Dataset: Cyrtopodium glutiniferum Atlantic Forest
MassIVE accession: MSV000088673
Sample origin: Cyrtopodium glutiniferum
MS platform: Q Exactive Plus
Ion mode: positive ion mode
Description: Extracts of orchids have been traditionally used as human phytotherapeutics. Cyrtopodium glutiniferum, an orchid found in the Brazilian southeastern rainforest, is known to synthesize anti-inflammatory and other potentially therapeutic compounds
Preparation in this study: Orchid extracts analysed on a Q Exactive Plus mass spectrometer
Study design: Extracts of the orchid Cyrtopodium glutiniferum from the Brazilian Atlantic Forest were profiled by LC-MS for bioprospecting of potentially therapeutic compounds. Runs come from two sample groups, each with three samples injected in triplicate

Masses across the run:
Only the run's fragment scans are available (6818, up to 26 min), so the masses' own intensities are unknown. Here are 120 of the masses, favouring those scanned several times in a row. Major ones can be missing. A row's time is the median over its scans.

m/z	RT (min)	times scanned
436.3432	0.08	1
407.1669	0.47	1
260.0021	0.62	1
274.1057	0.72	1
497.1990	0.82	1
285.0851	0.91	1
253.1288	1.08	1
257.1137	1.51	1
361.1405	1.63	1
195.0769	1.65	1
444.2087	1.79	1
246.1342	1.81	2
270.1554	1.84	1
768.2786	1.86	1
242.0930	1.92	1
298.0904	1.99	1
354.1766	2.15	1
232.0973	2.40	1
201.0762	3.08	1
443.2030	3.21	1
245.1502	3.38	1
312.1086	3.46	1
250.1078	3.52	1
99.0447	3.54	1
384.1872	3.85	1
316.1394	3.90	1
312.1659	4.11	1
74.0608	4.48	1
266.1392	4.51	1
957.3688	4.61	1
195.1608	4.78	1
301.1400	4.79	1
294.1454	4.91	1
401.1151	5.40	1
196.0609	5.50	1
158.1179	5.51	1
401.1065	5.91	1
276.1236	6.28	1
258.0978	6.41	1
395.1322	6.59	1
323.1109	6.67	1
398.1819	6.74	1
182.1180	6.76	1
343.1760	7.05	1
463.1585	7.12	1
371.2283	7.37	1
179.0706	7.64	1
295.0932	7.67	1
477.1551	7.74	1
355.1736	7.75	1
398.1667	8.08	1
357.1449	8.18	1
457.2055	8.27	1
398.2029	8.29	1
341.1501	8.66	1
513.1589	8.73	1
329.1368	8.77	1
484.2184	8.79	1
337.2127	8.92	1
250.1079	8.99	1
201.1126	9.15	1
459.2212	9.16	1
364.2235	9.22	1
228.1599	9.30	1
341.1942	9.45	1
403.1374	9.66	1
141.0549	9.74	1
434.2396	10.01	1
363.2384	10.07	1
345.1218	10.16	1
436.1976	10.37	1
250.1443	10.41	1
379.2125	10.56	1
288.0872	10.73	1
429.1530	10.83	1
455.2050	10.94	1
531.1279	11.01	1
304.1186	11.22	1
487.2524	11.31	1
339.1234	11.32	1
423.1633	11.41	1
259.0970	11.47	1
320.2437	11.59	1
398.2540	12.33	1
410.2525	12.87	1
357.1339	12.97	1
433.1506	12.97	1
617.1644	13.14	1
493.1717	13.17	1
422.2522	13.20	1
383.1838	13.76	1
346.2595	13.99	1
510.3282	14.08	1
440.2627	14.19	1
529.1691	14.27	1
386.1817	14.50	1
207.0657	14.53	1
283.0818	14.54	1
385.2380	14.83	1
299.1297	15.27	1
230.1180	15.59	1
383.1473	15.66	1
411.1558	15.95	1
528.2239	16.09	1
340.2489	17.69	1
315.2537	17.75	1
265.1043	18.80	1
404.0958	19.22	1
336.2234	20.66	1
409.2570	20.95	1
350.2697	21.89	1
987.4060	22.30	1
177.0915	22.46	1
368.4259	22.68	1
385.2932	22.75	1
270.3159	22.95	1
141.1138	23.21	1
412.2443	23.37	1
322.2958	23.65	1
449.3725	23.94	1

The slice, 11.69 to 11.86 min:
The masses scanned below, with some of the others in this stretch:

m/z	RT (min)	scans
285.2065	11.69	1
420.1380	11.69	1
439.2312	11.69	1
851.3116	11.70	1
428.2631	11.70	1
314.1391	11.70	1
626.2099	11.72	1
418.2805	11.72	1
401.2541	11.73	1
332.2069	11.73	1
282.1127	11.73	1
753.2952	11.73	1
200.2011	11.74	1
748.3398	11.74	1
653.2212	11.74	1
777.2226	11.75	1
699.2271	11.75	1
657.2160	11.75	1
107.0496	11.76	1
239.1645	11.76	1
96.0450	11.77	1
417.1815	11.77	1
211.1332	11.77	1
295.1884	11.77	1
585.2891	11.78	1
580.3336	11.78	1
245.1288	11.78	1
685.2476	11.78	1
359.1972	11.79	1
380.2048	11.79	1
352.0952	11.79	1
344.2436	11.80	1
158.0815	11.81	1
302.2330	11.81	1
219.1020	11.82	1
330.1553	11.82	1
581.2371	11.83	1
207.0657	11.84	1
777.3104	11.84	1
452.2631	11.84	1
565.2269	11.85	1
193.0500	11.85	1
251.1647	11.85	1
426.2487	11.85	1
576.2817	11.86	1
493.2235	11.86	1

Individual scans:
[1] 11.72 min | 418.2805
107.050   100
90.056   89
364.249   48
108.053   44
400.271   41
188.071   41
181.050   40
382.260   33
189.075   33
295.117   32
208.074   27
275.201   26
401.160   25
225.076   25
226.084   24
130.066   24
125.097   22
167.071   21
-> Best ion formula, uncertain: C21H40NO7+. (p = 0.59).
Annotated peaks:
- 90.056 = C3H8NO2+
- 107.050 = C7H7O+
- 125.097 = C8H13O+
- 130.066 = C9H8N+
- 167.071 = C9H11O3+
- 181.050 = C9H9O4+
- 188.071 = C11H10NO2+
- 208.074 = C11H12O4+•
- 225.076 = C11H13O5+
- 226.084 = C11H14O5+•
- 275.201 = C18H27O2+
- 364.249 = C21H34NO4+ loss of 3 H2O
- 382.260 = C21H36NO5+ loss of 2 H2O
- 400.271 = C21H38NO6+ loss of H2O

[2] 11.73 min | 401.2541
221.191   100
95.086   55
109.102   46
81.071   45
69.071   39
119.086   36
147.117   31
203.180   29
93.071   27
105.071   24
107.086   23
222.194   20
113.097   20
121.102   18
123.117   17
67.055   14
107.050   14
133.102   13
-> Likely formula C21H36O7 ([M+H]+, ion C21H37O7+). (p = 0.87).
Annotated peaks:
- 67.055 = C5H7+
- 69.071 = C5H9+
- 81.071 = C6H9+
- 93.071 = C7H9+
- 95.086 = C7H11+
- 105.071 = C8H9+
- 107.050 = C7H7O+
- 107.086 = C8H11+
- 109.102 = C8H13+
- 113.097 = C7H13O+
- 119.086 = C9H11+
- 121.102 = C9H13+
- 123.117 = C9H15+
- 133.102 = C10H13+
- 147.117 = C11H15+
- 203.180 = C15H23+
- 221.191 = C15H25O+

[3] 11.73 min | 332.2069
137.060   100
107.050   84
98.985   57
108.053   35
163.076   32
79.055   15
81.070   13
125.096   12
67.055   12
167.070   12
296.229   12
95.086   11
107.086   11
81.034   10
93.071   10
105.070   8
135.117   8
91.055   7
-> By mass alone: 125.096 C8H13O+, 107.086 C8H11+, 107.050 C7H7O+, 105.070 C8H9+, 95.086 C7H11+, 91.055 C7H7+, 81.070 C6H9+, 79.055 C6H7+. No formula scored well. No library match.

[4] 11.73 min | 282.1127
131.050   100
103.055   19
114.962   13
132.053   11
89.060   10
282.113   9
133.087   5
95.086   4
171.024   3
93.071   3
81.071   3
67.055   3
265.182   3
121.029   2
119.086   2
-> Best ion formula, uncertain: C17H16NO3+. (p = 0.53).
Annotated peaks:
- 103.055 = C8H7+
- 131.050 = C9H7O+
- 282.113 = precursor

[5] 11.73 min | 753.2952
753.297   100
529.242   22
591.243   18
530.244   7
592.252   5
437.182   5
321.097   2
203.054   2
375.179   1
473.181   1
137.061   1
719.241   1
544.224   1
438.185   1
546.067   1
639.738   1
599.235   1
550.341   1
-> Likely formula C34H50O17 ([M+Na]+, ion C34H50NaO17+). (p = 0.96).
Annotated peaks:
- 137.061 = C8H9O2+
- 203.054 = C6H12NaO6+
- 321.097 = C14H18NaO7+
- 375.179 = C19H28NaO6+
- 437.182 = C22H29O9+
- 473.181 = C23H30NaO9+
- 529.242 = C27H38NaO9+
- 591.243 = C28H40NaO12+
- 592.252 = C28H41NaO12+•
- 753.297 = precursor

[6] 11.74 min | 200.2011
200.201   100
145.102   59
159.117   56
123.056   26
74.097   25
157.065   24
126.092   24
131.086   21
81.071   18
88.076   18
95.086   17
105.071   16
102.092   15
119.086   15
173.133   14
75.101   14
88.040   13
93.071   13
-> Best ion formula, uncertain: C12H26NO+. A better scan would help confirm this.

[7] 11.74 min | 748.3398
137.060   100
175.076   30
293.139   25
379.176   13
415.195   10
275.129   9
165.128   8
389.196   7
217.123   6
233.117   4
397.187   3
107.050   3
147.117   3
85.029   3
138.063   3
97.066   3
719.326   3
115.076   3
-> Appears at about the same time as scan 5, and the two masses fit one molecule, C34H50O17, as [M+Na]+ there and [M+NH4]+ here. So this ion is probably C34H54NO17+.
Annotated peaks:
- 137.060 = C8H9O2+
- 165.128 = C11H17O+
- 175.076 = C11H11O2+
- 217.123 = C14H17O2+
- 275.129 = C16H19O4+
- 379.176 = C20H27O7+

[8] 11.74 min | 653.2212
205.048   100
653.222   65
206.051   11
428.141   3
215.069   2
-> Likely formula C32H38O13 ([M+Na]+, ion C32H38NaO13+). (p = 0.97).
Annotated peaks:
- 205.048 = C9H10NaO4+
- 653.222 = precursor

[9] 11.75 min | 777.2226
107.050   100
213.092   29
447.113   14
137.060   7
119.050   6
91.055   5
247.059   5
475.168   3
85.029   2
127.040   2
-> Best ion formula, uncertain: C34H42NaO19+. A better scan would help confirm this. (p = 0.79).
Annotated peaks:
- 91.055 = C7H7+
- 107.050 = C7H7O+
- 119.050 = C8H7O+
- 137.060 = C8H9O2+
- 213.092 = C14H13O2+
- 247.059 = C11H12NaO5+
- 447.113 = C16H24NaO13+

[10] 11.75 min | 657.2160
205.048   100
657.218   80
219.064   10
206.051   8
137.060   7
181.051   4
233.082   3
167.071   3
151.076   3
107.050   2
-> Best ion formula, uncertain: C31H38NaO14+. (p = 0.61).
Annotated peaks:
- 137.060 = C8H9O2+
- 181.051 = C9H9O4+
- 205.048 = C9H10NaO4+
- 219.064 = C10H12NaO4+
- 657.218 = precursor

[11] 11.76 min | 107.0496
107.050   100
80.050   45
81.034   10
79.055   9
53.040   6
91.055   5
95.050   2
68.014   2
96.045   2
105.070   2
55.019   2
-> Ion formula C7H7O+; adduct and structure open. May be an in-source fragment.

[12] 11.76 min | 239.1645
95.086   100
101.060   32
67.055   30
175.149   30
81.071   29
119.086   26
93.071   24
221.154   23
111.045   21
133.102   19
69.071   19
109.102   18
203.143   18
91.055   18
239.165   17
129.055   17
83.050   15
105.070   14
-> Ion formula C14H23O3+; adduct and structure open. (p = 1.00).
Annotated peaks:
- 67.055 = C5H7+
- 69.071 = C5H9+
- 81.071 = C6H9+
- 83.050 = C5H7O+
- 91.055 = C7H7+
- 93.071 = C7H9+
- 95.086 = C7H11+
- 101.060 = C5H9O2+
- 105.070 = C8H9+
- 109.102 = C8H13+
- 111.045 = C6H7O2+
- 119.086 = C9H11+
- 129.055 = C6H9O3+
- 133.102 = C10H13+
- 175.149 = C13H19+ loss of CH2O2 + H2O
- 203.143 = C14H19O+ loss of 2 H2O
- 221.154 = C14H21O2+ loss of H2O
- 239.165 = precursor

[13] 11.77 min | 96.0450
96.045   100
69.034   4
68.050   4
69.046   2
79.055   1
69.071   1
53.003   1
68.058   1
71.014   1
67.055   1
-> Losses from the precursor: HCN to 69.034, CO to 68.050. No formula scored well. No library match.

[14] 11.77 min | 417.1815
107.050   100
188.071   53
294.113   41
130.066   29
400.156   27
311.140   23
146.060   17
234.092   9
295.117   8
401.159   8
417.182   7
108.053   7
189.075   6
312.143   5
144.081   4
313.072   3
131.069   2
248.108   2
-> Likely formula C25H24N2O4 ([M+H]+, ion C25H25N2O4+). (p = 0.98).
Annotated peaks:
- 107.050 = C7H7O+
- 130.066 = C9H8N+
- 144.081 = C10H10N+
- 146.060 = C9H8NO+
- 188.071 = C11H10NO2+
- 234.092 = C16H12NO+
- 294.113 = C18H16NO3+
- 311.140 = C18H19N2O3+
- 400.156 = C25H22NO4+ loss of NH3
- 417.182 = precursor

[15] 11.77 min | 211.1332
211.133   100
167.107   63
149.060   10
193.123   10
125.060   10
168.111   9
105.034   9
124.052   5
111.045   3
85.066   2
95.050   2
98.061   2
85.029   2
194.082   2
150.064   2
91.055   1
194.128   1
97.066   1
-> Ion formula C12H19O3+; adduct and structure open. (p = 1.00).
Annotated peaks:
- 105.034 = C7H5O+
- 111.045 = C6H7O2+
- 125.060 = C7H9O2+ loss of C5H10O
- 149.060 = C9H9O2+
- 167.107 = C10H15O2+ loss of C2H4O
- 193.123 = C12H17O2+ loss of H2O
- 211.133 = precursor

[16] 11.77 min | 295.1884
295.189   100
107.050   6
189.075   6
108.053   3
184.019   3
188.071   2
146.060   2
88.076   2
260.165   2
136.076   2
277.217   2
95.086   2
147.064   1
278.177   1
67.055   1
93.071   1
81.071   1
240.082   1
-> By mass alone: 95.086 C7H11+, 93.071 C7H9+, 88.076 C4H10NO+, 81.071 C6H9+, 67.055 C5H7+. No formula scored well. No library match.

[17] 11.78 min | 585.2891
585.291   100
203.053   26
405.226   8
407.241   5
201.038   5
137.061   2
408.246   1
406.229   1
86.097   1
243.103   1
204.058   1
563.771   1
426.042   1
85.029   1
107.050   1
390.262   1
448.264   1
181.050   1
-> Likely formula C27H46O12 ([M+Na]+, ion C27H46NaO12+). (p = 0.96).
Annotated peaks:
- 137.061 = C8H9O2+
- 201.038 = C6H10NaO6+
- 203.053 = C6H12NaO6+
- 405.226 = C21H34NaO6+
- 585.291 = precursor

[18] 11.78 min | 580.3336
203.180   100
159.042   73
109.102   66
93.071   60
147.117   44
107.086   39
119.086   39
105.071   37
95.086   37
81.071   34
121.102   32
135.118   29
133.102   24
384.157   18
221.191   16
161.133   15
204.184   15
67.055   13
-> Elutes with scan 17, and the two masses fit one molecule, C27H46O12, as [M+Na]+ there and [M+NH4]+ here. The ion is then C27H50NO12+.
Annotated peaks:
- 67.055 = C5H7+
- 81.071 = C6H9+
- 93.071 = C7H9+
- 95.086 = C7H11+
- 105.071 = C8H9+
- 107.086 = C8H11+
- 109.102 = C8H13+
- 119.086 = C9H11+
- 121.102 = C9H13+
- 133.102 = C10H13+
- 135.118 = C10H15+
- 147.117 = C11H15+
- 161.133 = C12H17+
- 203.180 = C15H23+
- 221.191 = C15H25O+

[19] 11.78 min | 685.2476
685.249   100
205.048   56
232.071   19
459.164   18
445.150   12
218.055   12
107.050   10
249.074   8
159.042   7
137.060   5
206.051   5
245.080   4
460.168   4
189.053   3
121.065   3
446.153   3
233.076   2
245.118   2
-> Likely formula C33H42O14 ([M+Na]+, ion C33H42NaO14+). (p = 0.98).
Annotated peaks:
- 107.050 = C7H7O+
- 121.065 = C8H9O+
- 137.060 = C8H9O2+
- 159.042 = C8H8NaO2+
- 189.053 = C9H10NaO3+
- 205.048 = C9H10NaO4+
- 218.055 = C10H11NaO4+•
- 232.071 = C11H13NaO4+•
- 245.080 = C12H14NaO4+
- 249.074 = C11H14NaO5+
- 445.150 = C21H26NaO9+
- 685.249 = precursor

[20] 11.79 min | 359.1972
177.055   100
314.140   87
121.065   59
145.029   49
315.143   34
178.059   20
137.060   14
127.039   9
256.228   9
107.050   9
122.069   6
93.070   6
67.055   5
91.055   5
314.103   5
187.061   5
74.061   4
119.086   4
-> Likely formula C20H23NO4 ([M+NH4]+, ion C20H27N2O4+). (p = 0.85).
Annotated peaks:
- 67.055 = C5H7+
- 74.061 = C3H8NO+
- 91.055 = C7H7+
- 93.070 = C7H9+
- 107.050 = C7H7O+
- 119.086 = C9H11+
- 121.065 = C8H9O+
- 127.039 = C6H7O3+
- 137.060 = C8H9O2+
- 145.029 = C9H5O2+
- 177.055 = C10H9O3+
- 314.140 = C18H20NO4+ loss of C2H7N

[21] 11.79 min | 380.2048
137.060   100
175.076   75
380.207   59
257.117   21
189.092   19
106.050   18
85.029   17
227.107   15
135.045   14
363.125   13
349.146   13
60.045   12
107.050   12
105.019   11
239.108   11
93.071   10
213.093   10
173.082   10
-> Likely formula C18H31NO6 ([M+Na]+, ion C18H31NNaO6+). This ion alone may not settle the call. (p = 0.77).
Annotated peaks:
- 60.045 = C2H6NO+
- 85.029 = C4H5O2+
- 93.071 = C7H9+
- 105.019 = C3H5O4+
- 106.050 = C3H8NO3+
- 107.050 = C7H7O+
- 135.045 = C8H7O2+
- 137.060 = C8H9O2+
- 173.082 = C8H13O4+
- 175.076 = C11H11O2+
- 189.092 = C12H13O2+
- 239.108 = C16H15O2+
- 380.207 = precursor

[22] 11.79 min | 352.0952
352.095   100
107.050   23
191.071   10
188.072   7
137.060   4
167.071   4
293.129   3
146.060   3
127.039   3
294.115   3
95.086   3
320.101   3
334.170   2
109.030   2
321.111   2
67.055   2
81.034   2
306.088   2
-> Best ion formula, uncertain: C18H19KNO4+. This ion alone may not settle the call. (p = 0.70).
Annotated peaks:
- 67.055 = C5H7+
- 81.034 = C5H5O+
- 95.086 = C7H11+
- 107.050 = C7H7O+
- 109.030 = C6H5O2+
- 127.039 = C6H7O3+
- 137.060 = C8H9O2+
- 146.060 = C9H8NO+
- 167.071 = C9H11O3+
- 188.072 = C11H10NO2+
- 191.071 = C11H11O3+
- 352.095 = precursor

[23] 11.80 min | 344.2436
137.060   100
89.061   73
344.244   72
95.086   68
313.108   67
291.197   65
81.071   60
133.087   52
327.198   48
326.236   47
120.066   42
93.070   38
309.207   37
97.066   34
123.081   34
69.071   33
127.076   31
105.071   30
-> Best ion formula, uncertain: C18H34NO5+. (p = 0.84).
Annotated peaks:
- 69.071 = C5H9+
- 81.071 = C6H9+
- 93.070 = C7H9+
- 95.086 = C7H11+
- 97.066 = C6H9O+
- 105.071 = C8H9+
- 120.066 = C4H10NO3+
- 123.081 = C8H11O+
- 127.076 = C7H11O2+
- 137.060 = C8H9O2+
- 291.197 = C18H27O3+ loss of 2 H2O + NH3
- 309.207 = C18H29O4+ loss of H2O + NH3
- 344.244 = precursor

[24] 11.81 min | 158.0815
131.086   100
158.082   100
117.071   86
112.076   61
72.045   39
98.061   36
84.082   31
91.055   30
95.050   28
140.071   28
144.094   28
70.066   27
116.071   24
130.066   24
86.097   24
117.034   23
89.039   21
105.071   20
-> Likely formula C7H11NO3 ([M+H]+, ion C7H12NO3+). (p = 0.74).
Annotated peaks:
- 70.066 = C4H8N+ loss of C3H4O3
- 72.045 = C3H6NO+ loss of C4H6O2
- 84.082 = C5H10N+ loss of C2H2O3
- 86.097 = C5H12N+ loss of C2O3
- 95.050 = C6H7O+ loss of CH5NO2
- 98.061 = C5H8NO+ loss of C2H4O2
- 112.076 = C6H10NO+ loss of CH2O2
- 116.071 = C5H10NO2+ loss of C2H2O
- 140.071 = C7H10NO2+ loss of H2O
- 158.082 = precursor

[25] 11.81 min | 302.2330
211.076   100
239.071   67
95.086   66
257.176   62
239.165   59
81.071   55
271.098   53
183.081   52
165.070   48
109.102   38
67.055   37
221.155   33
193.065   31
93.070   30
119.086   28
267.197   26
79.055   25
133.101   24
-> Best ion formula, uncertain: C16H32NO4+. (p = 0.59).
Annotated peaks:
- 67.055 = C5H7+
- 79.055 = C6H7+
- 81.071 = C6H9+
- 93.070 = C7H9+
- 95.086 = C7H11+
- 109.102 = C8H13+
- 119.086 = C9H11+
- 133.101 = C10H13+
- 221.155 = C14H21O2+
- 239.165 = C14H23O3+
- 257.176 = C14H25O4+ loss of C2H7N
- 267.197 = C16H27O3+ loss of H2O + NH3

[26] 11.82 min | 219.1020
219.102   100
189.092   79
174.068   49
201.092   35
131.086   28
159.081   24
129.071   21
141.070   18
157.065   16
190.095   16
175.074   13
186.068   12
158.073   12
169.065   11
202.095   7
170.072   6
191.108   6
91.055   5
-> Ion formula C13H15O3+; adduct and structure open. (p = 1.00).
Annotated peaks:
- 91.055 = C7H7+
- 129.071 = C10H9+ loss of C3H6O3
- 131.086 = C10H11+ loss of C3H4O3
- 141.070 = C11H9+ loss of C2H6O3
- 157.065 = C11H9O+ loss of C2H6O2
- 158.073 = C11H10O+•
- 159.081 = C11H11O+ loss of C2H4O2
- 169.065 = C12H9O+
- 174.068 = C11H10O2+•
- 186.068 = C12H10O2+•
- 189.092 = C12H13O2+ loss of CH2O
- 191.108 = C12H15O2+ loss of CO
- 201.092 = C13H13O2+ loss of H2O
- 219.102 = precursor

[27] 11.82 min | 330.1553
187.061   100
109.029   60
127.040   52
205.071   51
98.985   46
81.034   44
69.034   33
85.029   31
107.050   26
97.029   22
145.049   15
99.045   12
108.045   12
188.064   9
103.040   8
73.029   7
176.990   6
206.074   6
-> Likely formula C15H20O7 ([M+NH4]+, ion C15H24NO7+). (p = 0.99).
Annotated peaks:
- 69.034 = C4H5O+
- 73.029 = C3H5O2+
- 81.034 = C5H5O+
- 85.029 = C4H5O2+
- 97.029 = C5H5O2+
- 99.045 = C5H7O2+
- 103.040 = C4H7O3+
- 107.050 = C7H7O+
- 109.029 = C6H5O2+
- 127.040 = C6H7O3+
- 145.049 = C6H9O4+
- 187.061 = C8H11O5+
- 205.071 = C8H13O6+

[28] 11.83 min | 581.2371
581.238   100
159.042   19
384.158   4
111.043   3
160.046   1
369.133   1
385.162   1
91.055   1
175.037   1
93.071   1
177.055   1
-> Tentatively COc1cc(CC(CO)C(CO)Cc2ccc(OC(CO)C(O)c3ccc(O)c(OC)c3)c(OC)c2)ccc1O (C30H38O10, [M+Na]+). (p = 0.52).
Annotated peaks:
- 111.043 = C4H8NaO2+
- 159.042 = C8H8NaO2+
- 369.133 = C19H22NaO6+
- 581.238 = precursor
Structure candidates for C30H38O10 [M+Na]+, most likely first:
- COc1cc(CC(CO)C(CO)Cc2ccc(OC(CO)C(O)c3ccc(O)c(OC)c3)c(OC)c2)ccc1O 52%
- something else 48%

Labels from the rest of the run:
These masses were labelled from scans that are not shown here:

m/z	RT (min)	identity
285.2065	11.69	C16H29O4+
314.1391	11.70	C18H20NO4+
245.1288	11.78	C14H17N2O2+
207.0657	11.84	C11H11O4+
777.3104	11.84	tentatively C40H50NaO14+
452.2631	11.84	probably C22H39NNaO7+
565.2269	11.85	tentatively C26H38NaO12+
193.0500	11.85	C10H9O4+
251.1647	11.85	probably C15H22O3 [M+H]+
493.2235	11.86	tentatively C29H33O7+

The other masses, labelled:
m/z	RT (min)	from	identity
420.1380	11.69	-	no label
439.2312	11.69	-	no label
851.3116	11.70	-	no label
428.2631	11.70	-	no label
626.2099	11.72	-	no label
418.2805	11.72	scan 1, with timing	probably [M+NH4]+ of the molecule that gives 401.2541 (C21H36O7)
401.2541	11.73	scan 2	probably C21H36O7 [M+H]+
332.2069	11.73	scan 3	no label
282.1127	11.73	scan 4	tentatively C17H16NO3+
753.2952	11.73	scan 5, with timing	probably [M+Na]+ of the molecule that gives 748.3398 (C34H50O17)
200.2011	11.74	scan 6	tentatively C12H26NO+
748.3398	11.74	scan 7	probably C34H50O17 [M+NH4]+
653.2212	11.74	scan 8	probably C32H38O13 [M+Na]+
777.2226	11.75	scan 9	tentatively C34H42NaO19+
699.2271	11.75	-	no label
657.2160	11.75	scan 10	tentatively C31H38NaO14+
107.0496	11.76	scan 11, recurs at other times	probably C7H7O+ (perhaps background, or a peak's tail)
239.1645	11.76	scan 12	C14H23O3+
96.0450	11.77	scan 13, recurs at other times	no label (perhaps background, or a peak's tail)
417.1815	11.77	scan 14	probably C25H24N2O4 [M+H]+
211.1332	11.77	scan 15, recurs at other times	C12H19O3+ (perhaps background, or a peak's tail)
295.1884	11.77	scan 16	no label
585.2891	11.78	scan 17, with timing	probably [M+Na]+ of the molecule that gives 580.3336 (C27H46O12)
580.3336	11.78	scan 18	probably C27H46O12 [M+NH4]+
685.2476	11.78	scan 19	probably C33H42O14 [M+Na]+
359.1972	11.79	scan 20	probably C20H23NO4 [M+NH4]+
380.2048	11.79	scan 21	probably C18H31NO6 [M+Na]+
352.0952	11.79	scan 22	tentatively C18H19KNO4+
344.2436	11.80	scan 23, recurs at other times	tentatively C18H34NO5+ (perhaps background, or a peak's tail)
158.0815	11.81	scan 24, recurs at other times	probably C7H11NO3 [M+H]+ (perhaps background, or a peak's tail)
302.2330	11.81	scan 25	tentatively C16H32NO4+
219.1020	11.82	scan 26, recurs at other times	C13H15O3+ (perhaps background, or a peak's tail)
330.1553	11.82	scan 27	probably C15H20O7 [M+NH4]+
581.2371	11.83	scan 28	tentatively COc1cc(CC(CO)C(CO)Cc2ccc(OC(CO)C(O)c3ccc(O)c(OC)c3)c(OC)c2)ccc1O, C30H38O10 [M+Na]+
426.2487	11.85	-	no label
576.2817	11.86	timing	probably [M+NH4]+ of the molecule that gives 581.2371 (C30H38O10)

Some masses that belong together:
- At 11.73 min, 2 masses probably come from one molecule, C21H36O7: 401.2541 [M+H]+ and 418.2805 [M+NH4]+.
- At 11.74 min, 2 masses probably come from one molecule, C34H50O17: 748.3398 [M+NH4]+ and 753.2952 [M+Na]+.
- At 11.78 min, 2 masses probably come from one molecule, C27H46O12: 580.3336 [M+NH4]+ and 585.2891 [M+Na]+.
- At 11.83 min, 2 masses probably come from one molecule, tentatively COc1cc(CC(CO)C(CO)Cc2ccc(OC(CO)C(O)c3ccc(O)c(OC)c3)c(OC)c2)ccc1O (C30H38O10): 581.2371 [M+Na]+ and 576.2817 [M+NH4]+.